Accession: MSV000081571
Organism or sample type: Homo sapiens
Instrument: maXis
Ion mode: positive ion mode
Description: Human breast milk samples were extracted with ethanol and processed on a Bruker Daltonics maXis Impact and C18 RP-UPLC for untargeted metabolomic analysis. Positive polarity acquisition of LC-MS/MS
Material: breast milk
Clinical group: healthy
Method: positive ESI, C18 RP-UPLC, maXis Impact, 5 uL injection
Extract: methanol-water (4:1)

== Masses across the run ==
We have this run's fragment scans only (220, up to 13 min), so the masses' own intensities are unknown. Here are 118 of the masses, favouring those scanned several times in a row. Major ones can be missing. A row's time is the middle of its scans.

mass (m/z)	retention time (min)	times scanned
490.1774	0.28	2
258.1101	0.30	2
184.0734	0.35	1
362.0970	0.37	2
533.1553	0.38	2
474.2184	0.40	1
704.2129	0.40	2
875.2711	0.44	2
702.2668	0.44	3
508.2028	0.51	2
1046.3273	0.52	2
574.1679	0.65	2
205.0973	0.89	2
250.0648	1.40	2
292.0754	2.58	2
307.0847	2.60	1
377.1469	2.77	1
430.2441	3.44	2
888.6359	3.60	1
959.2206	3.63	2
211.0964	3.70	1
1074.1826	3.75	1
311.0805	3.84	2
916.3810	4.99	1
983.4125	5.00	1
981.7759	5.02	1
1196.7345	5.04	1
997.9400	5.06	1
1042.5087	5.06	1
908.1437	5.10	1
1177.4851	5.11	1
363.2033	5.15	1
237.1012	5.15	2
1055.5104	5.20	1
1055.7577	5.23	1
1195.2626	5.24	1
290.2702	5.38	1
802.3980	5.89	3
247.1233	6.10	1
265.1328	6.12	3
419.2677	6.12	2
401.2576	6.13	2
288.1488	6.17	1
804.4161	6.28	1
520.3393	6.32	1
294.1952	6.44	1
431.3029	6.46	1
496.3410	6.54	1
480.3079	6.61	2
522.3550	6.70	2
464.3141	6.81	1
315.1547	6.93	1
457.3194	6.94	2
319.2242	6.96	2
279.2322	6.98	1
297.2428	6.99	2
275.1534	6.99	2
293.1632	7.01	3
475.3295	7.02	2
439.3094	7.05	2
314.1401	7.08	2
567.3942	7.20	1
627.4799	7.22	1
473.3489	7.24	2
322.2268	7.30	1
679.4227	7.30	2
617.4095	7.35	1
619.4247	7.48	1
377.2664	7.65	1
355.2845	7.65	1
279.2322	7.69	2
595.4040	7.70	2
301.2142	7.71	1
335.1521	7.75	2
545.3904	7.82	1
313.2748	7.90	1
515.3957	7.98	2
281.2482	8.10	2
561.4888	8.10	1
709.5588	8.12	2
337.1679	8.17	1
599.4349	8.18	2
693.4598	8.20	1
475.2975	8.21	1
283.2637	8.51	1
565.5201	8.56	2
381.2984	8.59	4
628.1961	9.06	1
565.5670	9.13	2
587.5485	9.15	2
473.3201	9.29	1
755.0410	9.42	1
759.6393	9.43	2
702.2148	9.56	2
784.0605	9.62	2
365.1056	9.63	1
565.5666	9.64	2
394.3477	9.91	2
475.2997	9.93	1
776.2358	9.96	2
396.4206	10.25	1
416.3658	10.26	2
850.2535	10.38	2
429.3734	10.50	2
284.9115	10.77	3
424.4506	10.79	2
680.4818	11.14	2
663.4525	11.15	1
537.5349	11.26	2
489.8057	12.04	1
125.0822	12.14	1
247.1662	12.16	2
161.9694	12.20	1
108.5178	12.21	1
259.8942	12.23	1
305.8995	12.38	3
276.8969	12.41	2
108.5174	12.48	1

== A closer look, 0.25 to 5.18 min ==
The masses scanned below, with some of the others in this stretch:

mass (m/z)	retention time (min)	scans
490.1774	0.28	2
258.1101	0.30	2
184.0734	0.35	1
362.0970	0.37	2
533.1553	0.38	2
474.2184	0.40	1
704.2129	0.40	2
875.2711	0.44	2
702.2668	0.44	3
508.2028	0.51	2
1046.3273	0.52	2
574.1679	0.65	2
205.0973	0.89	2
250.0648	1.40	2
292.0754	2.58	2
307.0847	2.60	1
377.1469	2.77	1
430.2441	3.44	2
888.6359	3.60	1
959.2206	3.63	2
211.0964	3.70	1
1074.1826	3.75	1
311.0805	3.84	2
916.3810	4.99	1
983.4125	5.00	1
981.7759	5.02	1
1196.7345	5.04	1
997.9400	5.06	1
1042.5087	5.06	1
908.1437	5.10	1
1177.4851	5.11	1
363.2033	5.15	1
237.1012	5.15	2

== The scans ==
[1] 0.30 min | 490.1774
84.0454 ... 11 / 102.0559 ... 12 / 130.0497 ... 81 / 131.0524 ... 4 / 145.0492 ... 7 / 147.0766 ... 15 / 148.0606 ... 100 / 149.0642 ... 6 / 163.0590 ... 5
Reads as magnesium adduct ion (MgC17H30N4O11+). Estimated probability 0.56.

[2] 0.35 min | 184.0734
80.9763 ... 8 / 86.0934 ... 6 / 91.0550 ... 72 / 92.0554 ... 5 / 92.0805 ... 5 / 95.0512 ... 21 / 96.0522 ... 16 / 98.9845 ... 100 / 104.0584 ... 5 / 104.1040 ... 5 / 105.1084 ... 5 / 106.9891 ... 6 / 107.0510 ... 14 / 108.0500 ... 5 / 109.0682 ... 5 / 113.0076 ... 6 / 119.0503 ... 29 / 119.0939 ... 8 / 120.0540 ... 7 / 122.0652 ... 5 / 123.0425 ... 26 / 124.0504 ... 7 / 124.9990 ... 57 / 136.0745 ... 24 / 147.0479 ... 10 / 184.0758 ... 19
Likely Phosphocholine, C[N+](C)(C)CCOP(=O)([O-])O (C5H15NO4P, [M]+). This scan alone may not settle the call. Estimated probability 0.87.
Assigned peaks:
98.9845 H4O4P+ loss of C5H11N
106.9891 C2H4O3P+
Possible structures for C5H14NO4P [M]+ (probability):
Phosphocholine, C[N+](C)(C)CCOP(=O)([O-])O 87%
other 13%

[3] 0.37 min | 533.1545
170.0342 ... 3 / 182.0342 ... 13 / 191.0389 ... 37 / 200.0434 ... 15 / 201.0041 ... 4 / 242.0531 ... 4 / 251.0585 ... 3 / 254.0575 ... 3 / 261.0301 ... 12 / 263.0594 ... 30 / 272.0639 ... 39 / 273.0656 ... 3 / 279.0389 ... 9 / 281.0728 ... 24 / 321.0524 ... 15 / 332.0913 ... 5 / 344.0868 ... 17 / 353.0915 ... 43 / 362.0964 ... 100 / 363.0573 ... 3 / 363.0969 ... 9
Mass differences fit C6H12O6 to 353.0915. Tentative formulas, best first: C20H29N4O11S+ 0.15. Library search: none.

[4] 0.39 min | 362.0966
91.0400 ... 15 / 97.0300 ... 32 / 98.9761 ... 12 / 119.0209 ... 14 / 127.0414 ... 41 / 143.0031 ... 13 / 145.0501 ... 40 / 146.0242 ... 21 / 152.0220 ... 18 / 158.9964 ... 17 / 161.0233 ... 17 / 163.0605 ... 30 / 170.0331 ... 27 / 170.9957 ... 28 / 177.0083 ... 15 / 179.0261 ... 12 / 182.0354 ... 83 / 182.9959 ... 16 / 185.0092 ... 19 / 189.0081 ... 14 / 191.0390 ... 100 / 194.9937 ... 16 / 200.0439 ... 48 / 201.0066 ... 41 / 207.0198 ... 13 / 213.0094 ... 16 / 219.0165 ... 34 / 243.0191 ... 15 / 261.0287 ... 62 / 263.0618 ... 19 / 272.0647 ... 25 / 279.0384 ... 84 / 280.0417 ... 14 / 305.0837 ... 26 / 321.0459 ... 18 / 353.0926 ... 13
Mass differences fit C6H10O5 to 200.0439. No confident formula. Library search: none.

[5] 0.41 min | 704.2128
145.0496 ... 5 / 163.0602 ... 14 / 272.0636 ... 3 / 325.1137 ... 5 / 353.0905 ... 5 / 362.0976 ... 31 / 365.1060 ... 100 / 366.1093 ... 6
Tentative formulas, best first: C40H34NO11+ 0.22. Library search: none.

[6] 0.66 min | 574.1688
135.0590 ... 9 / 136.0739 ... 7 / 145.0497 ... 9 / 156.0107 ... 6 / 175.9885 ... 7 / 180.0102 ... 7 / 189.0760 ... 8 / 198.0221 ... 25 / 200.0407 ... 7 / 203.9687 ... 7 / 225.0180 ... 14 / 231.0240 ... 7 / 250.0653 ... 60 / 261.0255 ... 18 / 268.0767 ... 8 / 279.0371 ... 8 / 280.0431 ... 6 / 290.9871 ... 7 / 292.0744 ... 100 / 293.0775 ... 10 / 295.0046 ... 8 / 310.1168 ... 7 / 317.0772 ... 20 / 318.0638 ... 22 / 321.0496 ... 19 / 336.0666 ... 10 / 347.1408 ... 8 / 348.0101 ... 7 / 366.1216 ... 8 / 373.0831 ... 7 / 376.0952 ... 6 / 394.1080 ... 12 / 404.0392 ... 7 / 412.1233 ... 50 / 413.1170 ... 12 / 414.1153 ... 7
Mass differences fit C6H12O6 to 394.1080, C12H20O10 to 250.0653. No confident formula. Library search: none.

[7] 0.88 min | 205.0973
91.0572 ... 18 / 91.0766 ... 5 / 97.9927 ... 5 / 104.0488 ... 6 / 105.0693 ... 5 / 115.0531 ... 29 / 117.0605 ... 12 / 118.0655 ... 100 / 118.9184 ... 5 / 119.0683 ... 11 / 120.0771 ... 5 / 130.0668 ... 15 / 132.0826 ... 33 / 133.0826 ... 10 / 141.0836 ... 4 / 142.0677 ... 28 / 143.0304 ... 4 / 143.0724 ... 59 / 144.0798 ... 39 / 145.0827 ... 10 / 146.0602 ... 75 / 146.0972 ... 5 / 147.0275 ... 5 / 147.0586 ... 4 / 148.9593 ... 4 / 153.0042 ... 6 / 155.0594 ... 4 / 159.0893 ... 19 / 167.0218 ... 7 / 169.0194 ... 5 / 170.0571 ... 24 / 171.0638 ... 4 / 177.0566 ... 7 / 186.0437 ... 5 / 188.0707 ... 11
C11H13N2O2+; most likely C11H12N2O2 as [M+H]+. No structure assigned. This scan alone may not settle the call. Estimated probability 0.92.
Assigned peaks:
104.0488 C7H6N+
105.0693 C8H9+
118.0655 C8H8N+ loss of C3H5NO2
143.0724 C10H9N+•
146.0602 C9H8NO+ loss of C2H5NO
146.0972 C10H12N+ loss of CHNO2
188.0707 C11H10NO2+ loss of NH3

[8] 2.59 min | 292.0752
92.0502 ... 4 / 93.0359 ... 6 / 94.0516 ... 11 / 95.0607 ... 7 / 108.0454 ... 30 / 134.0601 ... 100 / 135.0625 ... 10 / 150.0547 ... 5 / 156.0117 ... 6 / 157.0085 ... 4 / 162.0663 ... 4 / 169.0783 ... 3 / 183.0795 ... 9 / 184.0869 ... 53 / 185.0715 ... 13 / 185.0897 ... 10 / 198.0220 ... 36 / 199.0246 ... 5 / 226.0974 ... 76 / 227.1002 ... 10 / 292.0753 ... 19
Likely CC(=O)Nc1ccc(S(=O)(=O)Nc2ccccn2)cc1 (C13H13N3O3S, [M+H]+). Estimated probability 0.81. Class: Benzene and substituted derivatives.
Assigned peaks:
92.0502 C6H6N+
95.0607 C5H7N2+
108.0454 C6H6NO+
134.0601 C8H8NO+
150.0547 C8H8NO2+
156.0117 C6H6NO2S+
184.0869 C11H10N3+
185.0715 C11H9N2O+
198.0220 C8H8NO3S+ loss of C5H6N2
226.0974 C13H12N3O+ loss of H2O2S
292.0753 C13H14N3O3S+ precursor
Possible structures for C13H13N3O3S [M+H]+ (probability):
CC(=O)Nc1ccc(S(=O)(=O)Nc2ccccn2)cc1 81%
other 19%

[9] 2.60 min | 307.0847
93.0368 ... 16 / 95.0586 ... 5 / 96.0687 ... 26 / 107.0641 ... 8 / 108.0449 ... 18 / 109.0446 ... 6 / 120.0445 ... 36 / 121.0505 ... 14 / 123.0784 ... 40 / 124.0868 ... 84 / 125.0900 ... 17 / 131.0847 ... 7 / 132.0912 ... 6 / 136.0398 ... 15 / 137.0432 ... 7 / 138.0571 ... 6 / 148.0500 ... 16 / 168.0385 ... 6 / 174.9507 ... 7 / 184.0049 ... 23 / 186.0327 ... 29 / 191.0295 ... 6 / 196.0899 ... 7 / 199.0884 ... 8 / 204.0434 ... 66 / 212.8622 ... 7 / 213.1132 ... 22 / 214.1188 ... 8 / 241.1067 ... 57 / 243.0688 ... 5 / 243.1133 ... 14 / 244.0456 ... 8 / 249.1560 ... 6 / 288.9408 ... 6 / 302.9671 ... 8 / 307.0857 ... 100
[M+H]+ of C13H14N4O3S; best candidate, uncertain: Cc1cc(C)nc(NS(=O)(=O)c2ccc(NC=O)cc2)n1. Estimated probability 0.70. Class: Benzene and substituted derivatives.
Assigned peaks:
93.0368 C3H9OS+
108.0449 C6H6NO+
120.0445 C7H6NO+
123.0784 C6H9N3+•
124.0868 C6H10N3+
136.0398 C7H6NO2+
148.0500 C7H6N3O+
184.0049 C5H4N4O2S+•
186.0327 C6H8N3O2S+
204.0434 C6H10N3O3S+
213.1132 C12H13N4+ loss of CH2O3S
307.0857 C13H15N4O3S+ precursor
Possible structures for C13H14N4O3S [M+H]+ (probability):
Cc1cc(C)nc(NS(=O)(=O)c2ccc(NC=O)cc2)n1 70%
other 30%

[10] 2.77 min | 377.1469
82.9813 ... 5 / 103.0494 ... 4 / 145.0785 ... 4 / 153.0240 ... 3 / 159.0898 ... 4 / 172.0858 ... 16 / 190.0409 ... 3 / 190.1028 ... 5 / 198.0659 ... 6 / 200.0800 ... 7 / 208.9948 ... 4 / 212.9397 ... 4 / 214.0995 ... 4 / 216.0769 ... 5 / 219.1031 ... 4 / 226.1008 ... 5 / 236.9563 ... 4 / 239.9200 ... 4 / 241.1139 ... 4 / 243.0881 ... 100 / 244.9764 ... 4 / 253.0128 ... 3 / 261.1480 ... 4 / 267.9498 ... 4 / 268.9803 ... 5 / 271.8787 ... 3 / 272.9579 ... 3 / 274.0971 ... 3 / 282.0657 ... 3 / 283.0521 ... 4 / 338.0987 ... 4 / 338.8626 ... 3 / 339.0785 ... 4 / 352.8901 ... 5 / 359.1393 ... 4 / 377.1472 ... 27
[M+H]+ of C17H20N4O6; best candidate, uncertain: Riboflavin, Cc1cc2nc3c(=O)[nH]c(=O)nc-3n(CC(O)C(O)C(O)CO)c2cc1C. Estimated probability 0.58. Class: Pteridines and derivatives.
Assigned peaks:
103.0494 C3H7N2O2+
198.0659 C11H8N3O+
216.0769 C11H10N3O2+
243.0881 C12H11N4O2+
377.1472 C17H21N4O6+ precursor
Possible structures for C17H20N4O6 [M+H]+ (probability):
Riboflavin, Cc1cc2nc3c(=O)[nH]c(=O)nc-3n(CC(O)C(O)C(O)CO)c2cc1C 58%
Cc1ccc2c(nc3c(=O)[nH]c(=O)nc-3n2CC(O)C(O)C(O)CO)c1C 6%
other 36%

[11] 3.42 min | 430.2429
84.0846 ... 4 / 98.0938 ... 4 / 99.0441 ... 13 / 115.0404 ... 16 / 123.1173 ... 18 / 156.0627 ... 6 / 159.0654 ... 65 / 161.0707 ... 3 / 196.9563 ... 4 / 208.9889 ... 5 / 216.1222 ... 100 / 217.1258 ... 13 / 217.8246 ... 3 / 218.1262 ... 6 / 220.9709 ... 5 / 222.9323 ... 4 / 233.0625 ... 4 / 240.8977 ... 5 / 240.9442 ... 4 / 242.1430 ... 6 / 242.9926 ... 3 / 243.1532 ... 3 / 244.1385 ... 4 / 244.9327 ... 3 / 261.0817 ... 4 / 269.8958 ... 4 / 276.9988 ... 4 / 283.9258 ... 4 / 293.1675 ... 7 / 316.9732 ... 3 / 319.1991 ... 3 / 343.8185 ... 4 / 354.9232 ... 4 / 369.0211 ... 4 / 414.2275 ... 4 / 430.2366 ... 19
Ion formula probably C21H36NO8+. This scan alone may not settle the call. Estimated probability 0.80.
Assigned peaks:
99.0441 C5H7O2+
123.1173 C9H15+
159.0654 C7H11O4+
216.1222 C10H18NO4+

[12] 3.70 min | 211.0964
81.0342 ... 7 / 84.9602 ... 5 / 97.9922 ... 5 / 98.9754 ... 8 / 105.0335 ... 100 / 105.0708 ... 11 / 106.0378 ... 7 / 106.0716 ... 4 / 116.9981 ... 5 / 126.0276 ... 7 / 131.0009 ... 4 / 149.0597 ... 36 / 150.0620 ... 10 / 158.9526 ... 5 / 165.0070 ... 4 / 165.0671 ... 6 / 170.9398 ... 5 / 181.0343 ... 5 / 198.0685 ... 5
[M+H]+ of C11H14O4; best candidate, uncertain: 2-(2-Hydroxyethoxy)ethyl benzoate, O=C(OCCOCCO)c1ccccc1. Estimated probability 0.66. Class: Benzene and substituted derivatives. This scan alone may not settle the call.
Assigned peaks:
81.0342 C5H5O+
105.0335 C7H5O+
105.0708 C8H9+
149.0597 C9H9O2+ loss of C2H6O2
Possible structures for C11H14O4 [M+H]+ (probability):
2-(2-Hydroxyethoxy)ethyl benzoate, O=C(OCCOCCO)c1ccccc1 66%
other 34%

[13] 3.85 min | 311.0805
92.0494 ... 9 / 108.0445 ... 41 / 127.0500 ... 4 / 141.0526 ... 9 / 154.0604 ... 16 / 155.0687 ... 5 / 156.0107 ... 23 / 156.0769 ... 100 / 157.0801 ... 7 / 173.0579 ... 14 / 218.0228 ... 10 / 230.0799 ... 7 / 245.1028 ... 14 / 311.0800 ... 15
Likely Sulfadimethoxine, COc1cc(NS(=O)(=O)c2ccc(N)cc2)nc(OC)n1 (C12H14N4O4S, [M+H]+). Estimated probability 0.78. Class: Benzene and substituted derivatives.
Assigned peaks:
92.0494 C6H6N+
108.0445 C6H6NO+
154.0604 C6H8N3O2+
156.0107 C6H6NO2S+
156.0769 C6H10N3O2+
173.0579 C9H7N3O+•
218.0228 C6H8N3O4S+ loss of C6H7N
245.1028 C12H13N4O2+ loss of H2O2S
311.0800 C12H15N4O4S+ precursor
Possible structures for C12H14N4O4S [M+H]+ (probability):
Sulfadimethoxine, COc1cc(NS(=O)(=O)c2ccc(N)cc2)nc(OC)n1 78%
sulphamoprine, COc1cc(OC)nc(NS(=O)(=O)c2ccc(N)cc2)n1 9%
Sulfadoxine, COc1ncnc(NS(=O)(=O)c2ccc(N)cc2)c1OC 5%
other 8%

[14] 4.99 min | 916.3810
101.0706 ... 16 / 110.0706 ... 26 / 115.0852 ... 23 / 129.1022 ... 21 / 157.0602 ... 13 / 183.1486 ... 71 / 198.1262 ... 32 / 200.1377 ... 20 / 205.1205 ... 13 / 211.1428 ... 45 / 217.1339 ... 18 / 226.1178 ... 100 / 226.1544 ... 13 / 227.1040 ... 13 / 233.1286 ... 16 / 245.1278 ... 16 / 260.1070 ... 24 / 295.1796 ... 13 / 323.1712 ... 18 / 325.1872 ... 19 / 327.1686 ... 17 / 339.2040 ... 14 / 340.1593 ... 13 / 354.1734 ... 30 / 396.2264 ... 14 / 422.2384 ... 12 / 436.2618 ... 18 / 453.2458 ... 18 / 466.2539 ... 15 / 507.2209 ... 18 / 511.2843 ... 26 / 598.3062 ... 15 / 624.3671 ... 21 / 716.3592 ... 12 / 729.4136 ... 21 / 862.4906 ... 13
Fragments with one fitting formula: 157.0602 C6H9N2O3+, 110.0706 C5H8N3+, 101.0706 C4H9N2O+. No confident formula. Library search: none.

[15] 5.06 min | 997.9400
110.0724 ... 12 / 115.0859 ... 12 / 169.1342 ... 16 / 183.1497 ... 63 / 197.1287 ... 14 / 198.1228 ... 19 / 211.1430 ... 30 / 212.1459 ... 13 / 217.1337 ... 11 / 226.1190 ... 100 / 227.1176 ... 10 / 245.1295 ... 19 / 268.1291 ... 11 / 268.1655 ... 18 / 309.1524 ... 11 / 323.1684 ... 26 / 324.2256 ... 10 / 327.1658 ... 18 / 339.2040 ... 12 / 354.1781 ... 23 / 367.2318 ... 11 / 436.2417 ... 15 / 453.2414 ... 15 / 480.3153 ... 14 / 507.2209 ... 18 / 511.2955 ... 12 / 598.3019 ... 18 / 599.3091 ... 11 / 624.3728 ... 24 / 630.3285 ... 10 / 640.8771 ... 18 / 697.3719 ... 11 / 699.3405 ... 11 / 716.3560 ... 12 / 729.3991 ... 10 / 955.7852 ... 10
Fragments with one fitting formula: 169.1342 C9H17N2O+, 115.0859 C5H11N2O+. No confident formula. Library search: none.

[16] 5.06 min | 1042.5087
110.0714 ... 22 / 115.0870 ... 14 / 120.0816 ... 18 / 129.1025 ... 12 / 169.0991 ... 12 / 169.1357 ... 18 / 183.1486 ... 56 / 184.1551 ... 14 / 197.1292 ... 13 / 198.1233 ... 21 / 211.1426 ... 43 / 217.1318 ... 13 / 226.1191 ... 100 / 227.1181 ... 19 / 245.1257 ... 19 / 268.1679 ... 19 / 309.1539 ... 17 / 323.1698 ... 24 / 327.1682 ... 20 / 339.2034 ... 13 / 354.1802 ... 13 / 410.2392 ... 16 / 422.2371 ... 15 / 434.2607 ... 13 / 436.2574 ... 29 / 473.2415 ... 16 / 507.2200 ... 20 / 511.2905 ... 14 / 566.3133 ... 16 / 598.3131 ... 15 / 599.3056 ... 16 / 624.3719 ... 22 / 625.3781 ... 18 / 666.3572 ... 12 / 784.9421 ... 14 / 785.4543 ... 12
Ion formula probably C49H72N9O16+. Estimated probability 0.50.
Assigned peaks:
110.0714 C5H8N3+
115.0870 C5H11N2O+
120.0816 C8H10N+
129.1025 C6H13N2O+
183.1486 C10H19N2O+
184.1551 C8H18N5+
197.1292 C10H17N2O2+
198.1233 C9H16N3O2+
226.1191 C10H16N3O3+
227.1181 C14H15N2O+
309.1539 C13H25O8+
323.1698 C14H27O8+

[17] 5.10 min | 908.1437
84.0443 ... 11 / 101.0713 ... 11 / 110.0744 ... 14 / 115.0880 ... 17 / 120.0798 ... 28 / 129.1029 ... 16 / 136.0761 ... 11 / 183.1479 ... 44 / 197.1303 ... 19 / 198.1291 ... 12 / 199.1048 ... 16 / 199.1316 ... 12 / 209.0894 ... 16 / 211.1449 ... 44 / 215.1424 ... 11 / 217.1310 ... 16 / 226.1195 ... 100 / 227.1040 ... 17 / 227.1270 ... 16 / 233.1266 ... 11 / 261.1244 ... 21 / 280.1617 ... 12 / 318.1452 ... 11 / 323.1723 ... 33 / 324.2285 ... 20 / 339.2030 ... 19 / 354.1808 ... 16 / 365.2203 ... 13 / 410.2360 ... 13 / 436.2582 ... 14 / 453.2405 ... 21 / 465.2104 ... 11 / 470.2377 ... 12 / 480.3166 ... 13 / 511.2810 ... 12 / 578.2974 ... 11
Fragments with one fitting formula: 136.0761 C8H10NO+, 129.1029 C6H13N2O+, 101.0713 C4H9N2O+, 84.0443 C4H6NO+. No confident formula. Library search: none.

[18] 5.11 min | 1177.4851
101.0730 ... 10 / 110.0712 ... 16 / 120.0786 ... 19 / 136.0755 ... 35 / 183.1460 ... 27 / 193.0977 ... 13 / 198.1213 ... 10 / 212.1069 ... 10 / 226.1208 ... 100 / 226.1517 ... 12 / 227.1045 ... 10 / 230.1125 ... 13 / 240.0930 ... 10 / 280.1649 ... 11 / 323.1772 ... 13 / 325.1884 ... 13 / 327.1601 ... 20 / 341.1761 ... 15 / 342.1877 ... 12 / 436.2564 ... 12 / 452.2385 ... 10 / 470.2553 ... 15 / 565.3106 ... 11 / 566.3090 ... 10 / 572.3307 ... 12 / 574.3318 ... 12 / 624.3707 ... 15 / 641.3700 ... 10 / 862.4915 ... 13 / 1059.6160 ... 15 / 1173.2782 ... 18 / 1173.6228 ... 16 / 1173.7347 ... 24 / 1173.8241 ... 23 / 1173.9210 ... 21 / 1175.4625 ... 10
Fragments with one fitting formula: 110.0712 C5H8N3+. No confident formula. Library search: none.

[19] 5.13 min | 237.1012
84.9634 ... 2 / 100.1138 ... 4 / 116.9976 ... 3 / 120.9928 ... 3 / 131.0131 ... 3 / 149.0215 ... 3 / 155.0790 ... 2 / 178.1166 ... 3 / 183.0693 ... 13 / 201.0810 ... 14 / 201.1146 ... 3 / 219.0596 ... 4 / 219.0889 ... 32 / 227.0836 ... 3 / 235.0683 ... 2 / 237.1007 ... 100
Mass differences fit 2 H2O to 201.0810, 3 H2O to 183.0693. No confident formula. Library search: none.

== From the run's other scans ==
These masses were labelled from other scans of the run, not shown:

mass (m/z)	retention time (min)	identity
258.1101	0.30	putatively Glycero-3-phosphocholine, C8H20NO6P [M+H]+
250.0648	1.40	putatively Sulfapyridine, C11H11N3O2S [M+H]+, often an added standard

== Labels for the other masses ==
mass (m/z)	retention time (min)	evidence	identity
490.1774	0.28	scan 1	probably a magnesium adduct ion
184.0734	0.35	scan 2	likely Phosphocholine, C5H15NO4P [M]+
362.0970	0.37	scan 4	no label
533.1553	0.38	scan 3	no label
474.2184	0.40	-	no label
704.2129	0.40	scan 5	no label
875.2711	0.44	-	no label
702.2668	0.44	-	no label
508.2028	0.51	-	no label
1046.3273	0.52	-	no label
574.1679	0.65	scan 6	no label
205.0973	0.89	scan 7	probably C11H12N2O2 [M+H]+
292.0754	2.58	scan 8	likely CC(=O)Nc1ccc(S(=O)(=O)Nc2ccccn2)cc1, C13H13N3O3S [M+H]+
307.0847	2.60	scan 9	tentatively Cc1cc(C)nc(NS(=O)(=O)c2ccc(NC=O)cc2)n1, C13H14N4O3S [M+H]+
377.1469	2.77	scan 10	tentatively Riboflavin, C17H20N4O6 [M+H]+
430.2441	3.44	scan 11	tentatively C21H36NO8+
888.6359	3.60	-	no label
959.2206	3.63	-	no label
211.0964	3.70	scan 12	tentatively 2-(2-Hydroxyethoxy)ethyl benzoate, C11H14O4 [M+H]+, usually a lab contaminant
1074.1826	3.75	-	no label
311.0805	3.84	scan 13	likely Sulfadimethoxine, C12H14N4O4S [M+H]+, often an added standard
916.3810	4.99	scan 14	no label
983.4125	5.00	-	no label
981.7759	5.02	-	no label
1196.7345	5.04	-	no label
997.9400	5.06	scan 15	no label
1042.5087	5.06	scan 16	tentatively C49H72N9O16+
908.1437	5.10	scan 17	no label
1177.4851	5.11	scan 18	no label
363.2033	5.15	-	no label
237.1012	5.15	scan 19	no label